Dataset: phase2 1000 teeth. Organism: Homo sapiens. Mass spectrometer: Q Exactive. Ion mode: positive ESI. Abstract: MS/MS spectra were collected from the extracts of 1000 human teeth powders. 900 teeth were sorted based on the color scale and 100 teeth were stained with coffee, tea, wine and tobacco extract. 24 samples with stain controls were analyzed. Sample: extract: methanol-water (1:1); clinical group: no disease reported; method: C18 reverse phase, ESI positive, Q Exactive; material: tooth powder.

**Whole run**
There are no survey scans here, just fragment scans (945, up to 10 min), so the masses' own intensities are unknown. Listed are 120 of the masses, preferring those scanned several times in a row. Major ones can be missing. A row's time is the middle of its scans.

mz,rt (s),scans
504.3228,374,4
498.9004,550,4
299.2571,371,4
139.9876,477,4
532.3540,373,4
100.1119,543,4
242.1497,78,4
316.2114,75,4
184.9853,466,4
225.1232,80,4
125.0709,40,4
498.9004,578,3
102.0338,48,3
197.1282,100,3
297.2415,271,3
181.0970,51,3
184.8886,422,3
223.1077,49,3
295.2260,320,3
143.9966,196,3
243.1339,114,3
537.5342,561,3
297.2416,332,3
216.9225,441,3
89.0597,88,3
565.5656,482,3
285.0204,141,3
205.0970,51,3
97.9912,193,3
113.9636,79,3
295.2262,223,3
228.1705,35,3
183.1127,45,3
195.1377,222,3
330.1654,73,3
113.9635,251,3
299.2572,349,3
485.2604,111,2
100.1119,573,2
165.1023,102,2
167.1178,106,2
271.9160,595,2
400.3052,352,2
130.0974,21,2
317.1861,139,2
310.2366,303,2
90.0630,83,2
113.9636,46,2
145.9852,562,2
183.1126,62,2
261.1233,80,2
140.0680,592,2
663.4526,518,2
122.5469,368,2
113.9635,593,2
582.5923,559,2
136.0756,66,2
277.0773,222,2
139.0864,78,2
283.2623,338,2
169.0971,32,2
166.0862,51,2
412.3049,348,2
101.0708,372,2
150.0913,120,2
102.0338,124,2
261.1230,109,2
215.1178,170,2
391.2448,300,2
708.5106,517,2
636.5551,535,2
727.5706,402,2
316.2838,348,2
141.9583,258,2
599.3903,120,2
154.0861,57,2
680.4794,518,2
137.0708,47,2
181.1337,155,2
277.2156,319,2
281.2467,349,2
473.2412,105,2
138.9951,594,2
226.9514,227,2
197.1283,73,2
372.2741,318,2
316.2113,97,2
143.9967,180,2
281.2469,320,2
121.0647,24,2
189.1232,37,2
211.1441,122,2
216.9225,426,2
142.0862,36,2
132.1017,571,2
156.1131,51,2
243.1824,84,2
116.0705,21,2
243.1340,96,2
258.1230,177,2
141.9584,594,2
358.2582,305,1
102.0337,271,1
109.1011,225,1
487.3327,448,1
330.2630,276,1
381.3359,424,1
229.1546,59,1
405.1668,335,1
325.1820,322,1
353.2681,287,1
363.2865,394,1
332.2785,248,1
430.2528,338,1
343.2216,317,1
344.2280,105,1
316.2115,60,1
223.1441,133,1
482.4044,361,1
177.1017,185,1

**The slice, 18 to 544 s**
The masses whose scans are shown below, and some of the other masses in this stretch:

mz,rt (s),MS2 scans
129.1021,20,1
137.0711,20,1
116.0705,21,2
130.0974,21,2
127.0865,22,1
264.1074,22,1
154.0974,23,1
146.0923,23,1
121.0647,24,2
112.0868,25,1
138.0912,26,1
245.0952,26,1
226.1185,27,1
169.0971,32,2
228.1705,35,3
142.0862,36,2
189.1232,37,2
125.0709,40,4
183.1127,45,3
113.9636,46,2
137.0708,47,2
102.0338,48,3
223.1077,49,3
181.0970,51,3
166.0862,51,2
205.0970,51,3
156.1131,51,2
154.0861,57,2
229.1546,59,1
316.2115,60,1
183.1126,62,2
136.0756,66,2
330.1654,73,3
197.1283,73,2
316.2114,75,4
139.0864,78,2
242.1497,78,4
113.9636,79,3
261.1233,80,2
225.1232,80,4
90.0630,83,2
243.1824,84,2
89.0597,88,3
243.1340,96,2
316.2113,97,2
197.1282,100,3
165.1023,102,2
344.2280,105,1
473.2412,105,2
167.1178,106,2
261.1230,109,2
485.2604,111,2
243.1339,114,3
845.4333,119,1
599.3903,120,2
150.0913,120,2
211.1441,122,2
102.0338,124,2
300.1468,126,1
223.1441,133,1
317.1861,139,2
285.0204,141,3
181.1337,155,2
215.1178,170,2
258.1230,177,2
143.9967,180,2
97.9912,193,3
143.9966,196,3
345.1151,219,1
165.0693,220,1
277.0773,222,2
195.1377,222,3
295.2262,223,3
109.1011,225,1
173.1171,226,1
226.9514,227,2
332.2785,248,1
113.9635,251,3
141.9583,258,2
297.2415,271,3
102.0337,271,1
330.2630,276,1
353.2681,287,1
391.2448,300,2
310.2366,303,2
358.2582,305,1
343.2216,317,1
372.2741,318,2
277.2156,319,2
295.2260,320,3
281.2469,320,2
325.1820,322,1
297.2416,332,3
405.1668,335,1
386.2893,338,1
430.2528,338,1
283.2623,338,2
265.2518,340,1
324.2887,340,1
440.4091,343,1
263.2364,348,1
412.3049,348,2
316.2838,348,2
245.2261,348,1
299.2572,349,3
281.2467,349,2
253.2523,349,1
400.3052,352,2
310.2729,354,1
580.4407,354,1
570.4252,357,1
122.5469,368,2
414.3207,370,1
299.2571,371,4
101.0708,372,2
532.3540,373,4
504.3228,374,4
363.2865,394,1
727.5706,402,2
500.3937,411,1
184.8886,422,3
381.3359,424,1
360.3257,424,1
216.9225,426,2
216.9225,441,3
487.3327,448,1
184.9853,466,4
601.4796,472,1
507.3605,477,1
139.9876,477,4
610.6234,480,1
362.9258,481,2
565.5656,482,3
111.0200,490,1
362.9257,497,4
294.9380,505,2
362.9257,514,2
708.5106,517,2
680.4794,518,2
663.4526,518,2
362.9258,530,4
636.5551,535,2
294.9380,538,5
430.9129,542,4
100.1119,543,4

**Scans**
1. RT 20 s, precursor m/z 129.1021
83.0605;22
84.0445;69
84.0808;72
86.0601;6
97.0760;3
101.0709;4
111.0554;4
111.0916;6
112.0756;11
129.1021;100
Ion formula C6H13N2O+; adduct and structure open. Estimated probability 1.00. Class: Carboxylic acids and derivatives.
Annotated peaks: 129.1021: precursor | 112.0756: C6H10NO+ loss of NH3 | 111.0916: C6H11N2+ loss of H2O | 101.0709: C4H9N2O+ loss of C2H4 | 97.0760: C5H9N2+ loss of CH4O | 86.0601: C4H8NO+ loss of C2H5N | 84.0808: C5H10N+ loss of CH3NO | 84.0445: C4H6NO+ loss of C2H7N | 83.0605: C4H7N2+ loss of C2H6O

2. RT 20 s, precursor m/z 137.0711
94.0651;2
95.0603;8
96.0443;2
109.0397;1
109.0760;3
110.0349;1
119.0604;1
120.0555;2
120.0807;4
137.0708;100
Ion formula C7H9N2O+; adduct and structure open. Estimated probability 1.00.
Annotated peaks: 137.0708: precursor | 119.0604: C7H7N2+ loss of H2O | 109.0760: C6H9N2+ loss of CO | 109.0397: C5H5N2O+ loss of C2H4 | 96.0443: C5H6NO+ loss of C2H3N | 95.0603: C5H7N2+ loss of C2H2O | 94.0651: C6H8N+ loss of HNCO

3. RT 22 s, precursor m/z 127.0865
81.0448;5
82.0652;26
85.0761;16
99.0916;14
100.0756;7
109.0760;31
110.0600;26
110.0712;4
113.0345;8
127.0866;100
Ion formula C6H11N2O+; adduct and structure open. Possibly formed in the source. Estimated probability 0.99.
Annotated peaks: 127.0866: precursor | 110.0600: C6H8NO+ loss of NH3 | 109.0760: C6H9N2+ loss of H2O | 100.0756: C5H10NO+ loss of HCN | 99.0916: C5H11N2+ loss of CO | 85.0761: C4H9N2+ loss of C2H2O | 82.0652: C5H8N+ loss of CH3NO | 81.0448: C4H5N2+ loss of C2H6O

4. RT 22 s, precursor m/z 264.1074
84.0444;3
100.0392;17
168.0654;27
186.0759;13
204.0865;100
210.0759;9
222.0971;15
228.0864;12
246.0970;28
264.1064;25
Ion formula C10H18NO7+; adduct and structure open. Estimated probability 0.98.
Annotated peaks: 264.1064: precursor | 246.0970: C10H16NO6+ loss of H2O | 228.0864: C10H14NO5+ loss of 2 H2O | 222.0971: C8H16NO6+ loss of C2H2O | 210.0759: C10H12NO4+ loss of 3 H2O | 204.0865: C8H14NO5+ loss of C2H4O2 | 186.0759: C8H12NO4+ loss of C2H6O3 | 168.0654: C8H10NO3+ | 100.0392: C4H6NO2+

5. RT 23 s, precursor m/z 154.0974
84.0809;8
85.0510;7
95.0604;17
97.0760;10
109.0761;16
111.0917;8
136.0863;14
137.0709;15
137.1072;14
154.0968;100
[M+H]+ of C7H11N3O; a weak lead is N-Acetylhistamine, CC(=O)NCCc1c[nH]cn1 or something close to it. Estimated probability 0.57.
Annotated peaks: 154.0968: precursor | 137.0709: C7H9N2O+ loss of NH3 | 136.0863: C7H10N3+ loss of H2O | 111.0917: C6H11N2+ loss of HNCO | 109.0761: C6H9N2+ loss of CH3NO | 97.0760: C5H9N2+ loss of C2H3NO | 95.0604: C5H7N2+ loss of C2H5NO | 84.0809: C5H10N+ loss of C2H2N2O
Chance of each structure for C7H11N3O [M+H]+: N-Acetylhistamine, CC(=O)NCCc1c[nH]cn1: 49% | none of these: 51%

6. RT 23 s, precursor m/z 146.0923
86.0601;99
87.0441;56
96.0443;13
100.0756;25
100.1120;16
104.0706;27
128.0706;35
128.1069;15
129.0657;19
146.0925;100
Likely formula C5H11N3O2 ([M+H]+, ion C5H12N3O2+). Estimated probability 0.98.
Annotated peaks: 146.0925: precursor | 129.0657: C5H9N2O2+ loss of NH3 | 104.0706: C4H10NO2+ loss of CH2N2 | 87.0441: C4H7O2+ loss of CH5N3 | 86.0601: C4H8NO+ loss of CH4N2O
Chance of each structure for C5H11N3O2 [M+H]+: 4-guanidinobutanoic acid, NC(N)=NCCCC(=O)O: 49% | 4-(hydrazinylmethylideneamino)butanoic acid, NN=CNCCCC(=O)O: 8% | none of these: 43%

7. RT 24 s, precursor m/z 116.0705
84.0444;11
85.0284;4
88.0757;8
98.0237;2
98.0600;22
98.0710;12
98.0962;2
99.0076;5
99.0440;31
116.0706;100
Ion formula C5H10NO2+; adduct and structure open. Possibly formed in the source. Estimated probability 1.00.
Annotated peaks: 116.0706: precursor | 99.0440: C5H7O2+ loss of NH3 | 98.0600: C5H8NO+ loss of H2O | 88.0757: C4H10NO+ loss of CO | 85.0284: C4H5O2+ loss of CH5N | 84.0444: C4H6NO+ loss of CH4O

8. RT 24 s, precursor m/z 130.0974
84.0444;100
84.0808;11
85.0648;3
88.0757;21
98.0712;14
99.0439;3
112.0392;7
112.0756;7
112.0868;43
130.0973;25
Ion formula C5H12N3O+; adduct and structure open. Estimated probability 1.00.
Annotated peaks: 130.0973: precursor | 112.0868: C5H10N3+ loss of H2O | 98.0712: C4H8N3+ loss of CH4O | 88.0757: C4H10NO+ loss of CH2N2 | 84.0444: C4H6NO+ loss of CH6N2
Chance of each structure for C5H11N3O [M+H]+: 2-hydroxypyrrolidine-1-carboximidamide, N=C(N)N1CCCC1O: 6% | 4-guanidinobutanal, N=C(N)NCCCC=O: 5% | none of these: 89%

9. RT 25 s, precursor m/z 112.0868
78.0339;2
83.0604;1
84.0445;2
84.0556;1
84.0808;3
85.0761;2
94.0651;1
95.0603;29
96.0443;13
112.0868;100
Ion formula C5H10N3+; adduct and structure open. Possibly formed in the source. Estimated probability 1.00.
Annotated peaks: 112.0868: precursor | 95.0603: C5H7N2+ loss of NH3 | 85.0761: C4H9N2+ loss of HCN | 83.0604: C4H7N2+ loss of CH3N

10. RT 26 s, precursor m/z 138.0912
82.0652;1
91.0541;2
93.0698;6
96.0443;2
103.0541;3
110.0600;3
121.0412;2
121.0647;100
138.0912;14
Ion formula C8H12NO+; adduct and structure open. Estimated probability 1.00. Class: Benzene and substituted derivatives.
Annotated peaks: 138.0912: precursor | 121.0647: C8H9O+ loss of NH3 | 93.0698: C7H9+ loss of CH3NO

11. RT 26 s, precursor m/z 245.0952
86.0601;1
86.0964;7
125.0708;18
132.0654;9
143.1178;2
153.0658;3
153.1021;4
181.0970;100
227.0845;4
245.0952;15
Likely formula C10H16N2O3S ([M+H]+, ion C10H17N2O3S+). Estimated probability 0.99.
Annotated peaks: 245.0952: precursor | 227.0845: C10H15N2O2S+ loss of H2O | 181.0970: C9H13N2O2+ loss of CH4OS | 153.1021: C8H13N2O+ loss of C2H4O2S | 132.0654: C5H10NO3+ | 125.0708: C6H9N2O+ | 86.0964: C5H12N+
Chance of each structure for C10H16N2O3S [M+H]+: Cyclo(L-Pro-OMet), C[S+]([O-])CCC1NC(=O)C2CCCN2C1=O: 50% | none of these: 50%

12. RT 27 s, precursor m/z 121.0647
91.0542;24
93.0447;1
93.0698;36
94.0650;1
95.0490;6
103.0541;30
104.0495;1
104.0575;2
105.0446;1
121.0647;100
Ion formula C8H9O+; adduct and structure open. Estimated probability 1.00.
Annotated peaks: 121.0647: precursor | 103.0541: C8H7+ loss of H2O | 95.0490: C6H7O+ loss of C2H2 | 93.0698: C7H9+ loss of CO | 91.0542: C7H7+ loss of CH2O

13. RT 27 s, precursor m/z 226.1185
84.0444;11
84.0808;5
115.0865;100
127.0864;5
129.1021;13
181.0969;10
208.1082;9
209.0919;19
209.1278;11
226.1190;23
Likely formula C10H15N3O3 ([M+H]+, ion C10H16N3O3+). Estimated probability 0.81.
Annotated peaks: 226.1190: precursor | 209.0919: C10H13N2O3+ loss of NH3 | 208.1082: C10H14N3O2+ loss of H2O | 181.0969: C9H13N2O2+ loss of CH3NO | 129.1021: C6H13N2O+ loss of C4H3NO2 | 127.0864: C6H11N2O+ loss of C4H5NO2 | 115.0865: C5H11N2O+ | 84.0808: C5H10N+ | 84.0444: C4H6NO+
Chance of each structure for C10H15N3O3 [M+H]+: NC(=O)C1CCCN1C(=O)C1CCC(=O)N1: 8% | 5-oxo-N-(2-oxopiperidin-3-yl)pyrrolidine-2-carboxamide, O=C1CCC(C(=O)NC2CCCNC2=O)N1: 4% | none of these: 88%

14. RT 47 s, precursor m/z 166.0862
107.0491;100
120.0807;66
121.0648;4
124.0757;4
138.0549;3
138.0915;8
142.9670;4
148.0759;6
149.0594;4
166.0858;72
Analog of 2-amino-3-(4-methoxyphenyl)propanoic acid (COc1ccc(CC(N)C(=O)O)cc1); mass difference -30.0106, -CH2O. (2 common, 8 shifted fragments) Formula C9H11NO2, [M+H]+. Treat the relationship as a lead only.
Annotated peaks: 166.0858: precursor | 149.0594: C9H9O2+ loss of NH3 | 121.0648: C8H9O+ loss of CH3NO | 120.0807: C8H10N+ loss of CH2O2 | 107.0491: C7H7O+ loss of C2H5NO

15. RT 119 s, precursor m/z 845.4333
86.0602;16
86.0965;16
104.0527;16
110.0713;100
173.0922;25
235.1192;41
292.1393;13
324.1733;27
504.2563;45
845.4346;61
Low-mass fragments fit 86.0965 C5H12N+, 86.0602 C4H8NO+. Often a marker: 86.0965 (leucine or isoleucine immonium); isomers are possible. No formula scored well. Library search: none.

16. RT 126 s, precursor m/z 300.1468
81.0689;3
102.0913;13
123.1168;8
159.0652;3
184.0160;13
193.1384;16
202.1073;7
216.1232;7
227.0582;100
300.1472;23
[M+H]+ of C14H22ClN3O2, probably Metoclopramide, CCN(CC)CCNC(=O)c1cc(Cl)c(N)cc1OC. Estimated probability 0.72. Class: Benzene and substituted derivatives.
Annotated peaks: 300.1472: precursor | 227.0582: C10H12ClN2O2+ (piece *CCNC(=O)c1cc(Cl)c(N)cc1OC) | 184.0160: C8H7ClNO2+ (piece *C(=O)c1cc(Cl)c(N)cc1OC) | 123.1168: C9H15+ | 102.0913: C5H12NO+
Chance of each structure for C14H22ClN3O2 [M+H]+: Metoclopramide, CCN(CC)CCNC(=O)c1cc(Cl)c(N)cc1OC: 72% | none of these: 28%

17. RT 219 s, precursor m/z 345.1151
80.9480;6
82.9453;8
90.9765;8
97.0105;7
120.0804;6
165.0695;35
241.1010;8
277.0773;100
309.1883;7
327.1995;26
clotrimazole, Clc1ccccc1C(c1ccccc1)(c1ccccc1)n1ccnc1 or a close isomer (C22H17ClN2, [M+H]+). Estimated probability 0.97. Class: Triphenyl compounds.
Annotated peaks: 277.0773: C19H14Cl+ loss of C3H4N2 | 241.1010: C19H13+ | 165.0695: C13H9+ | 120.0804: C8H10N+
Chance of each structure for C22H17ClN2 [M+H]+: clotrimazole, Clc1ccccc1C(c1ccccc1)(c1ccccc1)n1ccnc1: 33% | TRA, Clc1ccccc1C(c1ccccc1)(c1ccccc1)n1cccn1: 20% | none of these: 47%

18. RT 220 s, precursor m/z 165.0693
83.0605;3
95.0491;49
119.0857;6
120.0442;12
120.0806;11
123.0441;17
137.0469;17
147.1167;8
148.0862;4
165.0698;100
No formula scored well. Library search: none.

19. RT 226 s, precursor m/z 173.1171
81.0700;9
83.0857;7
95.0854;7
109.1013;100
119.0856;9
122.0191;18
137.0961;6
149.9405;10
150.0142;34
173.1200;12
Likely formula C9H16O3 ([M+H]+, ion C9H17O3+). Estimated probability 0.91.
Annotated peaks: 137.0961: C9H13O+ loss of 2 H2O | 119.0856: C9H11+ loss of 3 H2O | 109.1013: C8H13+ loss of CH2O2 + H2O | 95.0854: C7H11+ loss of C2H6O3 | 83.0857: C6H11+ loss of C3H6O3 | 81.0700: C6H9+ loss of C3H8O3
Chance of each structure for C9H16O3 [M+H]+: FA 9:1+1O, O=CCCCCCCCC(=O)O: 10% | 8-oxo-nonanoic acid, CC(=O)CCCCCCC(=O)O: 9% | none of these: 81%

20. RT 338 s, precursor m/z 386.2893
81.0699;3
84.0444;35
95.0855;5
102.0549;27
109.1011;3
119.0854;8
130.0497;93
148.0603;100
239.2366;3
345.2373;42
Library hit: C(CCCCCCCCCCC)CCCC(=O)NC(CCC(=O)O)C(=O)O; C21H39NO5; [M+H]+. The spectrum does not place double bonds or branches.
Annotated peaks: 239.2366: C16H31O+ | 148.0603: C5H10NO4+ | 130.0497: C5H8NO3+ | 109.1011: C8H13+ | 102.0549: C4H8NO2+ | 95.0855: C7H11+ | 84.0444: C4H6NO+ | 81.0699: C6H9+

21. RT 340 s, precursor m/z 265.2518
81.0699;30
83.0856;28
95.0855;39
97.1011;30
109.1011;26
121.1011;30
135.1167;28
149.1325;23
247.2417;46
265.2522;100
Ion formula C18H33O+; adduct and structure open. Estimated probability 1.00.
Annotated peaks: 265.2522: precursor | 247.2417: C18H31+ loss of H2O | 149.1325: C11H17+ | 135.1167: C10H15+ | 121.1011: C9H13+ | 109.1011: C8H13+ | 97.1011: C7H13+ | 95.0855: C7H11+ | 83.0856: C6H11+ | 81.0699: C6H9+

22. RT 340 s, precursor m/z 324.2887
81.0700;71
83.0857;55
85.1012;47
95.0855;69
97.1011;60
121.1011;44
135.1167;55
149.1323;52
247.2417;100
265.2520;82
Level 3: related to FA 18:1 amide, with +C2H2O (+42.0106 Da). 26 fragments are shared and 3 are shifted. That gives C20H37NO2 ([M+H]+). The formula is firmer than the structure.
Annotated peaks: 265.2520: C18H33O+ loss of C2H5NO | 247.2417: C18H31+ loss of C2H7NO2 | 149.1323: C11H17+ | 135.1167: C10H15+ | 121.1011: C9H13+ | 97.1011: C7H13+ | 95.0855: C7H11+ | 85.1012: C6H13+ | 83.0857: C6H11+ | 81.0700: C6H9+

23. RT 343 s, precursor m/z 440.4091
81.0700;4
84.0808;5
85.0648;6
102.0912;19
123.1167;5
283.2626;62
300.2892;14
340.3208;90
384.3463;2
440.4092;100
Likely formula C27H53NO3 ([M+H]+, ion C27H54NO3+). Estimated probability 0.98.
Annotated peaks: 440.4092: precursor | 340.3208: C21H42NO2+ | 300.2892: C18H38NO2+ | 283.2626: C18H35O2+ | 123.1167: C9H15+ | 102.0912: C5H12NO+ | 85.0648: C5H9O+ | 84.0808: C5H10N+ | 81.0700: C6H9+
Chance of each structure for C27H53NO3 [M+H]+: CCCCCCCCCCCCCCCC(=O)OCCN1C(C)(C)CC(O)CC1(C)C (in silico): 20% | none of these: 80%

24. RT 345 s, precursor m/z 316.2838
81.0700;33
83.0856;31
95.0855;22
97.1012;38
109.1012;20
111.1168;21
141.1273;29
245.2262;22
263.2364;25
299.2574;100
Ion formula C18H38NO3+; adduct and structure open. Estimated probability 1.00. Class: Fatty Acyls.
Annotated peaks: 299.2574: C18H35O3+ loss of NH3 | 263.2364: C18H31O+ loss of 2 H2O + NH3 | 245.2262: C18H29+ | 141.1273: C9H17O+ | 111.1168: C8H15+ | 109.1012: C8H13+ | 97.1012: C7H13+ | 95.0855: C7H11+ | 83.0856: C6H11+ | 81.0700: C6H9+

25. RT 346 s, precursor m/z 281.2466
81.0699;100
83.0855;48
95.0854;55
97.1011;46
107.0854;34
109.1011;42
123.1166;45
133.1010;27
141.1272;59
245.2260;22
Ion formula C18H33O2+; adduct and structure open. Estimated probability 1.00.
Annotated peaks: 245.2260: C18H29+ loss of 2 H2O | 141.1272: C9H17O+ | 133.1010: C10H13+ | 123.1166: C9H15+ | 109.1011: C8H13+ | 107.0854: C8H11+ | 97.1011: C7H13+ | 95.0854: C7H11+ | 83.0855: C6H11+ | 81.0699: C6H9+

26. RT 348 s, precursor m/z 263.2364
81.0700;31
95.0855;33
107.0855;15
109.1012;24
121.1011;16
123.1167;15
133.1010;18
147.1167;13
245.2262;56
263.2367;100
Ion formula C18H31O+; adduct and structure open. Estimated probability 1.00.
Annotated peaks: 263.2367: precursor | 245.2262: C18H29+ loss of H2O | 147.1167: C11H15+ | 133.1010: C10H13+ | 123.1167: C9H15+ | 121.1011: C9H13+ | 109.1012: C8H13+ | 107.0855: C8H11+ | 95.0855: C7H11+ | 81.0700: C6H9+

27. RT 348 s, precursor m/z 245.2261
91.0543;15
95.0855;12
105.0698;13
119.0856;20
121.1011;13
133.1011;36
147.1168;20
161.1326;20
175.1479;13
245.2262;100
Ion formula C18H29+; adduct and structure open. Estimated probability 1.00.
Annotated peaks: 245.2262: precursor | 175.1479: C13H19+ loss of C5H10 | 161.1326: C12H17+ loss of C6H12 | 147.1168: C11H15+ loss of C7H14 | 133.1011: C10H13+ | 121.1011: C9H13+ | 119.0856: C9H11+ | 105.0698: C8H9+ | 95.0855: C7H11+ | 91.0543: C7H7+

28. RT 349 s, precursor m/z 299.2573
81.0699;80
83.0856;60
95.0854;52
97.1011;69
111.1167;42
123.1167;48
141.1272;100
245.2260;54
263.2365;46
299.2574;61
Ion formula C18H35O3+; adduct and structure open. Estimated probability 1.00.
Annotated peaks: 299.2574: precursor | 263.2365: C18H31O+ loss of 2 H2O | 245.2260: C18H29+ loss of 3 H2O | 141.1272: C9H17O+ | 123.1167: C9H15+ | 111.1167: C8H15+ | 97.1011: C7H13+ | 95.0854: C7H11+ | 83.0856: C6H11+ | 81.0699: C6H9+

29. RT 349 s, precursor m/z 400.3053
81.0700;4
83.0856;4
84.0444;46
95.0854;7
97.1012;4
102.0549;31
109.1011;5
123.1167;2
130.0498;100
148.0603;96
C22H41NO5, [M+H]+, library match (level 2). SMILES CCCCCCCCCCCCCCCCC(=O)NC(CCC(=O)O)C(=O)O Chain isomers are possible.
Annotated peaks: 148.0603: C5H10NO4+ | 130.0498: C5H8NO3+ | 123.1167: C9H15+ | 109.1011: C8H13+ | 102.0549: C4H8NO2+ | 97.1012: C7H13+ | 95.0854: C7H11+ | 84.0444: C4H6NO+ | 83.0856: C6H11+ | 81.0700: C6H9+

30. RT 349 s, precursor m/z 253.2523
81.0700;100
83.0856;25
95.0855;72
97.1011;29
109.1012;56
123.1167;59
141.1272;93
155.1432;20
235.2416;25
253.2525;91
Ion formula C17H33O+; adduct and structure open. Estimated probability 1.00.
Annotated peaks: 253.2525: precursor | 235.2416: C17H31+ loss of H2O | 155.1432: C10H19O+ loss of C7H14 | 141.1272: C9H17O+ | 123.1167: C9H15+ | 109.1012: C8H13+ | 97.1011: C7H13+ | 95.0855: C7H11+ | 83.0856: C6H11+ | 81.0700: C6H9+

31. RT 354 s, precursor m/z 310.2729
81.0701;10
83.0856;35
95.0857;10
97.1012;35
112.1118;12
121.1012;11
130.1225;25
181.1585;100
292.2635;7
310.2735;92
Ion formula C19H36NO2+; adduct and structure open. Estimated probability 0.92.
Annotated peaks: 310.2735: precursor | 292.2635: C19H34NO+ loss of H2O | 181.1585: C12H21O+ | 130.1225: C7H16NO+ | 121.1012: C9H13+ | 112.1118: C7H14N+ | 97.1012: C7H13+ | 95.0857: C7H11+ | 83.0856: C6H11+ | 81.0701: C6H9+

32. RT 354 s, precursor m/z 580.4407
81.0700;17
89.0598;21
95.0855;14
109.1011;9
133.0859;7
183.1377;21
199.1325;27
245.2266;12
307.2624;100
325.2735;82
Likely formula C30H58O9 ([M+NH4]+, ion C30H62NO9+). Estimated probability 0.96.
Annotated peaks: 307.2624: C20H35O2+ | 245.2266: C18H29+ | 199.1325: C11H19O3+ | 183.1377: C11H19O2+ | 133.0859: C6H13O3+ | 109.1011: C8H13+ | 95.0855: C7H11+ | 89.0598: C4H9O2+ | 81.0700: C6H9+
Chance of each structure for C30H58O9 [M+NH4]+: CCCCCCC(O)CC=CCCCCCCCC(=O)OCCOCCOCCOCCOCCOCCO (in silico): 9% | CCCCCCCCC1OC1CCCCCCCC(=O)OCCOCCOCCOCCOCCOCCO (in silico): 3% | none of these: 88%

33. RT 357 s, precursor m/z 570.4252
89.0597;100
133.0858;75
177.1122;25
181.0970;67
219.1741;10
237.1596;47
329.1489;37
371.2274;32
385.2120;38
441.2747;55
C34H52N2O4, seen as [M+NH4]+; assigned to Antioxidant 1024, CC(C)(C)c1cc(CCC(=O)NNC(=O)CCc2cc(C(C)(C)C)c(O)c(C(C)(C)C)c2)cc(C(C)(C)C)c1O. Estimated probability 0.92.
Annotated peaks: 441.2747: C26H37N2O4+ | 385.2120: C22H29N2O4+ | 329.1489: C18H21N2O4+ | 237.1596: C13H21N2O2+ | 219.1741: C15H23O+ (piece *Cc1cc(C(C)(C)C)c(O)c(C(C)(C)C)c1) | 181.0970: C9H13N2O2+
Chance of each structure for C34H52N2O4 [M+NH4]+: Antioxidant 1024, CC(C)(C)c1cc(CCC(=O)NNC(=O)CCc2cc(C(C)(C)C)c(O)c(C(C)(C)C)c2)cc(C(C)(C)C)c1O: 92% | none of these: 8%

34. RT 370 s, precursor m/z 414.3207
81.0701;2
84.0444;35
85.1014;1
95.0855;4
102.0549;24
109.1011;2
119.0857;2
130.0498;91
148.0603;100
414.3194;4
Level 2: Glu-C18:0 | C23H43NO5 | [M+H]+ | CCCCCCCCCCCCCCCCCC(=O)NC(CCC(=O)O)C(=O)O Chain, branch and double-bond positions are not determined.
Annotated peaks: 414.3194: precursor | 148.0603: C5H10NO4+ | 130.0498: C5H8NO3+ | 109.1011: C8H13+ | 102.0549: C4H8NO2+ | 95.0855: C7H11+ | 85.1014: C6H13+ | 84.0444: C4H6NO+ | 81.0701: C6H9+

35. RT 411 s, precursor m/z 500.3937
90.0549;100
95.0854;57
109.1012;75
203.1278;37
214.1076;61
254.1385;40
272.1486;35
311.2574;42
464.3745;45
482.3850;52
Likely formula C28H53NO6 ([M+H]+, ion C28H54NO6+). Estimated probability 0.80.
Annotated peaks: 482.3850: C28H52NO5+ loss of H2O | 464.3745: C28H50NO4+ loss of 2 H2O | 311.2574: C19H35O3+ | 272.1486: C13H22NO5+ | 254.1385: C13H20NO4+ | 214.1076: C10H16NO4+ | 203.1278: C10H19O4+ | 109.1012: C8H13+ | 95.0854: C7H11+ | 90.0549: C3H8NO2+

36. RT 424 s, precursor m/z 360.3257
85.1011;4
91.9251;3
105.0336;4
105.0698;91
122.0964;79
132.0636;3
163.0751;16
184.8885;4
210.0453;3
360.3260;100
Likely formula C24H41NO ([M+H]+, ion C24H42NO+). Estimated probability 0.98.
Annotated peaks: 360.3260: precursor | 122.0964: C8H12N+ | 105.0698: C8H9+ | 105.0336: C7H5O+ | 85.1011: C6H13+

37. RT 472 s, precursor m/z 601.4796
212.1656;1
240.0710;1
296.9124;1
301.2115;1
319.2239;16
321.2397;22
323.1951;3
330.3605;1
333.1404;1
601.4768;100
Likely formula C36H66O5 ([M+Na]+, ion C36H66NaO5+). A better scan would help confirm this. Estimated probability 0.83.
Annotated peaks: 601.4768: precursor | 321.2397: C18H34NaO3+ | 319.2239: C18H32NaO3+

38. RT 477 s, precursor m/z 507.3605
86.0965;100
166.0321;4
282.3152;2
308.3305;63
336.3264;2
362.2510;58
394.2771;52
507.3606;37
Candidate ion formulas, none certain: C29H51N2O3S+ 0.51. Top candidate: [M+H]+ of C29H50N2O3S. If C29H51N2O3S+: assigned product ions: 394.2771 C23H40NO2S+, 362.2510 C22H36NOS+, 308.3305 C21H42N+, 166.0321 C8H8NOS+, 86.0965 C5H12N+. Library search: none.

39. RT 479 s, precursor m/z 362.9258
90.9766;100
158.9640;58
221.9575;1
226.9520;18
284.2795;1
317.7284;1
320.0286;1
Reads as salt cluster ion. Estimated probability 0.80.

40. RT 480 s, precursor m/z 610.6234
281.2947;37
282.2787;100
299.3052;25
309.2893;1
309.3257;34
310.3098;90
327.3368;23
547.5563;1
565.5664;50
Tentative composition C38H80N3O2+. This ion alone may not settle the call. Estimated probability 0.69.
Annotated peaks: 565.5664: C36H73N2O2+ loss of C2H7N | 327.3368: C20H43N2O+ | 310.3098: C20H40NO+ | 309.3257: C20H41N2+ | 299.3052: C18H39N2O+ | 282.2787: C18H36NO+ | 281.2947: C18H37N2+

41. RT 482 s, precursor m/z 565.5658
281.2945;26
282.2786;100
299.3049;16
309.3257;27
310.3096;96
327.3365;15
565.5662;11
Likely N-[2-(hexadecanoylamino)ethyl]octadecanamide, CCCCCCCCCCCCCCCCCC(=O)NCCNC(=O)CCCCCCCCCCCCCCC or a close isomer (C36H72N2O2, [M+H]+). Estimated probability 0.73. Class: Fatty Acyls.
Annotated peaks: 565.5662: precursor | 327.3365: C20H43N2O+ | 310.3096: C20H40NO+ | 309.3257: C20H41N2+ | 299.3049: C18H39N2O+ | 282.2786: C18H36NO+ | 281.2945: C18H37N2+

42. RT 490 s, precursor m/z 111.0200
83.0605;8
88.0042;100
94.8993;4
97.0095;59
Tentative composition C2H8O3P+. A better scan would help confirm this. Much of the strong signal is not assigned to this ion.

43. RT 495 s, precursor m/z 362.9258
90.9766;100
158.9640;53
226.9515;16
Reads as salt cluster ion. Estimated probability 0.94.

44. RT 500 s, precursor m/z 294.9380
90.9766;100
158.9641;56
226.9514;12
Reads as salt cluster ion. Estimated probability 0.80.

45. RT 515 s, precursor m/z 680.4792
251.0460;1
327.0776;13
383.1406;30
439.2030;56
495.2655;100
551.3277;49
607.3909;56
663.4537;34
[M+NH4]+ of C42H63O4P, probably Tris(2,4-di-tert-butylphenyl)phosphate, CC(C)(C)c1ccc(OP(=O)(Oc2ccc(C(C)(C)C)cc2C(C)(C)C)Oc2ccc(C(C)(C)C)cc2C(C)(C)C)c(C(C)(C)C)c1. Estimated probability 0.84.
Annotated peaks: 663.4537: C42H64O4P+ loss of NH3 | 607.3909: C38H56O4P+ loss of C4H11N | 551.3277: C34H48O4P+ | 495.2655: C30H40O4P+ | 439.2030: C26H32O4P+ | 383.1406: C22H24O4P+ | 327.0776: C18H16O4P+
Chance of each structure for C42H63O4P [M+NH4]+: Tris(2,4-di-tert-butylphenyl)phosphate, CC(C)(C)c1ccc(OP(=O)(Oc2ccc(C(C)(C)C)cc2C(C)(C)C)Oc2ccc(C(C)(C)C)cc2C(C)(C)C)c(C(C)(C)C)c1: 84% | none of these: 16%

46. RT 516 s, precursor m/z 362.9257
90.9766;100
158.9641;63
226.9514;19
Reads as salt cluster ion. Estimated probability 0.80.

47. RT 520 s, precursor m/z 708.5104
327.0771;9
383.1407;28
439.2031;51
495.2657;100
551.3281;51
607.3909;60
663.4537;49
Tentative composition C45H71ClNO3+. A better scan would help confirm this. Estimated probability 0.76.
Annotated peaks: 663.4537: C43H64ClO3+ loss of C2H7N | 607.3909: C39H56ClO3+ | 551.3281: C35H48ClO3+ | 495.2657: C31H40ClO3+ | 439.2031: C27H32ClO3+ | 383.1407: C23H24ClO3+ | 327.0771: C19H16ClO3+

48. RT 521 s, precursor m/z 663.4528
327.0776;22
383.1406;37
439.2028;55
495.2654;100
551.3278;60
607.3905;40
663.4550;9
Elutes with scan 45, and together they fit one molecule, C42H63O4P, as [M+NH4]+ there and [M+H]+ here. Level 2: Tris(2,4-di-tert-butylphenyl)phosphate | C42H63O4P | [M+H]+ | CC(C)(C)c1ccc(OP(=O)(Oc2ccc(C(C)(C)C)cc2C(C)(C)C)Oc2ccc(C(C)(C)C)cc2C(C)(C)C)c(C(C)(C)C)c1.
Annotated peaks: 663.4550: precursor | 607.3905: C38H56O4P+ loss of C4H8 | 551.3278: C34H48O4P+ | 495.2654: C30H40O4P+ | 439.2028: C26H32O4P+ | 383.1406: C22H24O4P+

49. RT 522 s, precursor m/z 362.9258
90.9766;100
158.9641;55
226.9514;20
Reads as salt cluster ion. Estimated probability 0.80.

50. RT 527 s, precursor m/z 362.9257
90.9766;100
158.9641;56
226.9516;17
Reads as salt cluster ion. Estimated probability 0.94.

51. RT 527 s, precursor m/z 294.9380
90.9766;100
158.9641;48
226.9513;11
Reads as salt cluster ion. Estimated probability 0.80.

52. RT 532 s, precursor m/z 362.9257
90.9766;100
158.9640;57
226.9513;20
Reads as salt cluster ion. Estimated probability 0.80.

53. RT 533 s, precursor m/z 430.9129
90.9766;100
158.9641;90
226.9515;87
Reads as salt cluster ion. Estimated probability 0.84.

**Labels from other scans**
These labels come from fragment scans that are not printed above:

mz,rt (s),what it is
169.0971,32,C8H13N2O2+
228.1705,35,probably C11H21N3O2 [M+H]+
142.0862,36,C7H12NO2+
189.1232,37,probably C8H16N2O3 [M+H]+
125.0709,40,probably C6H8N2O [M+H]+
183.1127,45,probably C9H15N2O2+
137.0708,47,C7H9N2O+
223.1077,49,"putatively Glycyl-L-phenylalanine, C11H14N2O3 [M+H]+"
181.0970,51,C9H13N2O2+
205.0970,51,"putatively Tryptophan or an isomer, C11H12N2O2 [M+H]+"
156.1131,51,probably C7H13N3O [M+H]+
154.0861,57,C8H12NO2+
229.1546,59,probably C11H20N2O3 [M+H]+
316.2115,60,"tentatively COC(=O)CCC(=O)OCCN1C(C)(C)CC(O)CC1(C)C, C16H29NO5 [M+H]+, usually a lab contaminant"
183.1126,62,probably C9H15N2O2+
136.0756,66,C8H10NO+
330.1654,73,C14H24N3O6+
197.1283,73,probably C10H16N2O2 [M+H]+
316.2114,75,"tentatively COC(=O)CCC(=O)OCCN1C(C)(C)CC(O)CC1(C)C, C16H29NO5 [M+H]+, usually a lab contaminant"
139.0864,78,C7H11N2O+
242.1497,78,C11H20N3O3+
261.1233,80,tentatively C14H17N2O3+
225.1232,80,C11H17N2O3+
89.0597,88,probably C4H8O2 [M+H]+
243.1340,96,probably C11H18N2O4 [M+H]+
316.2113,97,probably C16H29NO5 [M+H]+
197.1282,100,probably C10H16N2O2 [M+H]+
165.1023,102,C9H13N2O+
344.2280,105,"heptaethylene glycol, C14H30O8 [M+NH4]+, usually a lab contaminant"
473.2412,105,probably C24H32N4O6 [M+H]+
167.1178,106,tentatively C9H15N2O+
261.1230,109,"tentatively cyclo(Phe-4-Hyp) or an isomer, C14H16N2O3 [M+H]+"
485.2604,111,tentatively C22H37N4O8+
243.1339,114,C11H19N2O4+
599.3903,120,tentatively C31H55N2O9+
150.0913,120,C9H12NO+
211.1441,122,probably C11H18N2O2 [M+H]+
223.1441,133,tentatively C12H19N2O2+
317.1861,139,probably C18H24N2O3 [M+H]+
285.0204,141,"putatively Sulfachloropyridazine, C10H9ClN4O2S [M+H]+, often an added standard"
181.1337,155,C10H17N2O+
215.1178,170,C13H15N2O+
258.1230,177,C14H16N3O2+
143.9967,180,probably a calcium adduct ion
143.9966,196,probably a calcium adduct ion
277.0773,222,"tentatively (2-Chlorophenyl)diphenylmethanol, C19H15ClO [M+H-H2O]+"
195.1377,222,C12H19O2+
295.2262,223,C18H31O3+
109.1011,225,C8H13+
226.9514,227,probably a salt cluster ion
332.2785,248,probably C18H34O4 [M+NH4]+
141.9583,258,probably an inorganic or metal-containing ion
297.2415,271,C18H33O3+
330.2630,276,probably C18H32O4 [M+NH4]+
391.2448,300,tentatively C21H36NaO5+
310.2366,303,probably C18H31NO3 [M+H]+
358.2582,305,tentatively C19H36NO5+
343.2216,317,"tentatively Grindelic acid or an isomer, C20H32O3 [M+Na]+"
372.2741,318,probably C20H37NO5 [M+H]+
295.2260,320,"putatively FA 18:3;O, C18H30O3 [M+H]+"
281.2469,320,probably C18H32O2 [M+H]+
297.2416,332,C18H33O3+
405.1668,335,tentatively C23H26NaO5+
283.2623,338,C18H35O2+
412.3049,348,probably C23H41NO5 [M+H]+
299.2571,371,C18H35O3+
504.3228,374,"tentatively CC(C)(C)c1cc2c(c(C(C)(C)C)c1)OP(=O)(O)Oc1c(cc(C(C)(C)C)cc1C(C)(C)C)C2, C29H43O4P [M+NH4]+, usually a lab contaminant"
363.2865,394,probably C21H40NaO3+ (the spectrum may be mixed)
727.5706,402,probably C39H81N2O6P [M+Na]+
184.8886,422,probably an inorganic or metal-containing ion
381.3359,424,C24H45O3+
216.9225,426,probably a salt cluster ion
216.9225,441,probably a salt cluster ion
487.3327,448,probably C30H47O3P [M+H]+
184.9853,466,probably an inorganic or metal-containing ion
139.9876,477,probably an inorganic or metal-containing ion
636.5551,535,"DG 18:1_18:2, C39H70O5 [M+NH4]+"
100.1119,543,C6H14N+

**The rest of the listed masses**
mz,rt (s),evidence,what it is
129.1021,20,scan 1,C6H13N2O+
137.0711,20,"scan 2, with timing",probably [M+H-NH3]+ of the molecule that gives 154.0974 (tentatively N-Acetylhistamine or an isomer)
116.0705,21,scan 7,C5H10NO2+
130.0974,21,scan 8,C5H12N3O+
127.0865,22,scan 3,C6H11N2O+
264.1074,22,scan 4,C10H18NO7+
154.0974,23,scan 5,"tentatively N-Acetylhistamine or an isomer, C7H11N3O [M+H]+"
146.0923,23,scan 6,probably C5H11N3O2 [M+H]+
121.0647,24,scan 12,C8H9O+
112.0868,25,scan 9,C5H10N3+
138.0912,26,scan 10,C8H12NO+
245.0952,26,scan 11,probably C10H16N2O3S [M+H]+
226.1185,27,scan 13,probably C10H15N3O3 [M+H]+
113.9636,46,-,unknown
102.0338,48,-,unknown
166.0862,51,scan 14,probably C9H11NO2 [M+H]+
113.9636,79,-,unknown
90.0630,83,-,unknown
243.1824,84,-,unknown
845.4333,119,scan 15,unknown
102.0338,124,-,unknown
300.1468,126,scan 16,"likely Metoclopramide, C14H22ClN3O2 [M+H]+"
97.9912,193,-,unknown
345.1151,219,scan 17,"clotrimazole or an isomer, C22H17ClN2 [M+H]+"
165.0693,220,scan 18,unknown
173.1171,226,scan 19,probably C9H16O3 [M+H]+
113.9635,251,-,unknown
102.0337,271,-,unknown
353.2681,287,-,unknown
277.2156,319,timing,probably [M+H-H2O]+ of the molecule that gives 295.2260 (putatively FA 18:3;O)
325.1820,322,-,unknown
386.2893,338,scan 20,"putatively CCCCCCCCCCCCCCCC(=O)NC(CCC(=O)O)C(=O)O or an isomer, C21H39NO5 [M+H]+"
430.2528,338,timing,probably [M+2Na-H]+ of the molecule that gives 386.2893 (putatively CCCCCCCCCCCCCCCC(=O)NC(CCC(=O)O)C(=O)O or an isomer)
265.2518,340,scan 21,C18H33O+
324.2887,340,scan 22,probably C20H37NO2 [M+H]+
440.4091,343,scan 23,probably C27H53NO3 [M+H]+
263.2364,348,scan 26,C18H31O+
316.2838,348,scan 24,C18H38NO3+
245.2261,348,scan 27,C18H29+
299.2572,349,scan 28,C18H35O3+
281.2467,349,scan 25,C18H33O2+
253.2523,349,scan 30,C17H33O+
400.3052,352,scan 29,"putatively CCCCCCCCCCCCCCCCC(=O)NC(CCC(=O)O)C(=O)O or an isomer, C22H41NO5 [M+H]+"
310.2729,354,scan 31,C19H36NO2+
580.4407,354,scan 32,probably C30H58O9 [M+NH4]+
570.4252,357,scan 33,"Antioxidant 1024, C34H52N2O4 [M+NH4]+, usually a lab contaminant"
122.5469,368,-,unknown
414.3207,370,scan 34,"putatively Glu-C18:0 or an isomer, C23H43NO5 [M+H]+"
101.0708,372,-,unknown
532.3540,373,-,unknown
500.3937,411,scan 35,probably C28H53NO6 [M+H]+
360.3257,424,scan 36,probably C24H41NO [M+H]+
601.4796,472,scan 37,probably C36H66O5 [M+Na]+
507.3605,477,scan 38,unknown
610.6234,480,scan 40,tentatively C38H80N3O2+
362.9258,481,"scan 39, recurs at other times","probably a salt cluster ion (perhaps background, or a peak's tail)"
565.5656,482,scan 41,"likely N-[2-(hexadecanoylamino)ethyl]octadecanamide or an isomer, C36H72N2O2 [M+H]+, usually a lab contaminant"
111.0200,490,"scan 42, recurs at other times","tentatively C2H8O3P+ (the spectrum may be mixed) (perhaps background, or a peak's tail)"
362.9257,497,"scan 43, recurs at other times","probably a salt cluster ion (perhaps background, or a peak's tail)"
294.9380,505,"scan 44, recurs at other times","probably a salt cluster ion (perhaps background, or a peak's tail)"
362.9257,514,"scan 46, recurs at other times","probably a salt cluster ion (perhaps background, or a peak's tail)"
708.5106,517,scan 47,tentatively C45H71ClNO3+
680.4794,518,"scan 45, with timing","probably [M+NH4]+ of the molecule that gives 663.4526 (putatively Tris(2,4-di-tert-butylphenyl)phosphate), usually a lab contaminant"
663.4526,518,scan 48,"putatively Tris(2,4-di-tert-butylphenyl)phosphate, C42H63O4P [M+H]+, usually a lab contaminant"
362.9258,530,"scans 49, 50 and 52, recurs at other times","probably a salt cluster ion (perhaps background, or a peak's tail)"
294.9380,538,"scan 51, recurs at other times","probably a salt cluster ion (perhaps background, or a peak's tail)"
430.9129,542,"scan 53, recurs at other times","probably a salt cluster ion (perhaps background, or a peak's tail)"

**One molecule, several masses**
- At 23 s, 2 masses probably come from one molecule, tentatively N-Acetylhistamine or an isomer (C7H11N3O): 154.0974 [M+H]+ and 137.0711 [M+H-NH3]+.
- At 320 s, 2 masses probably come from one molecule, putatively FA 18:3;O (C18H30O3): 295.2260 [M+H]+ and 277.2156 [M+H-H2O]+.
- At 338 s, 2 masses probably come from one molecule, putatively CCCCCCCCCCCCCCCC(=O)NC(CCC(=O)O)C(=O)O or an isomer (C21H39NO5): 386.2893 [M+H]+ and 430.2528 [M+2Na-H]+.
- At 518 s, 2 masses probably come from one molecule, putatively Tris(2,4-di-tert-butylphenyl)phosphate (C42H63O4P), usually a lab contaminant: 663.4526 [M+H]+ and 680.4794 [M+NH4]+.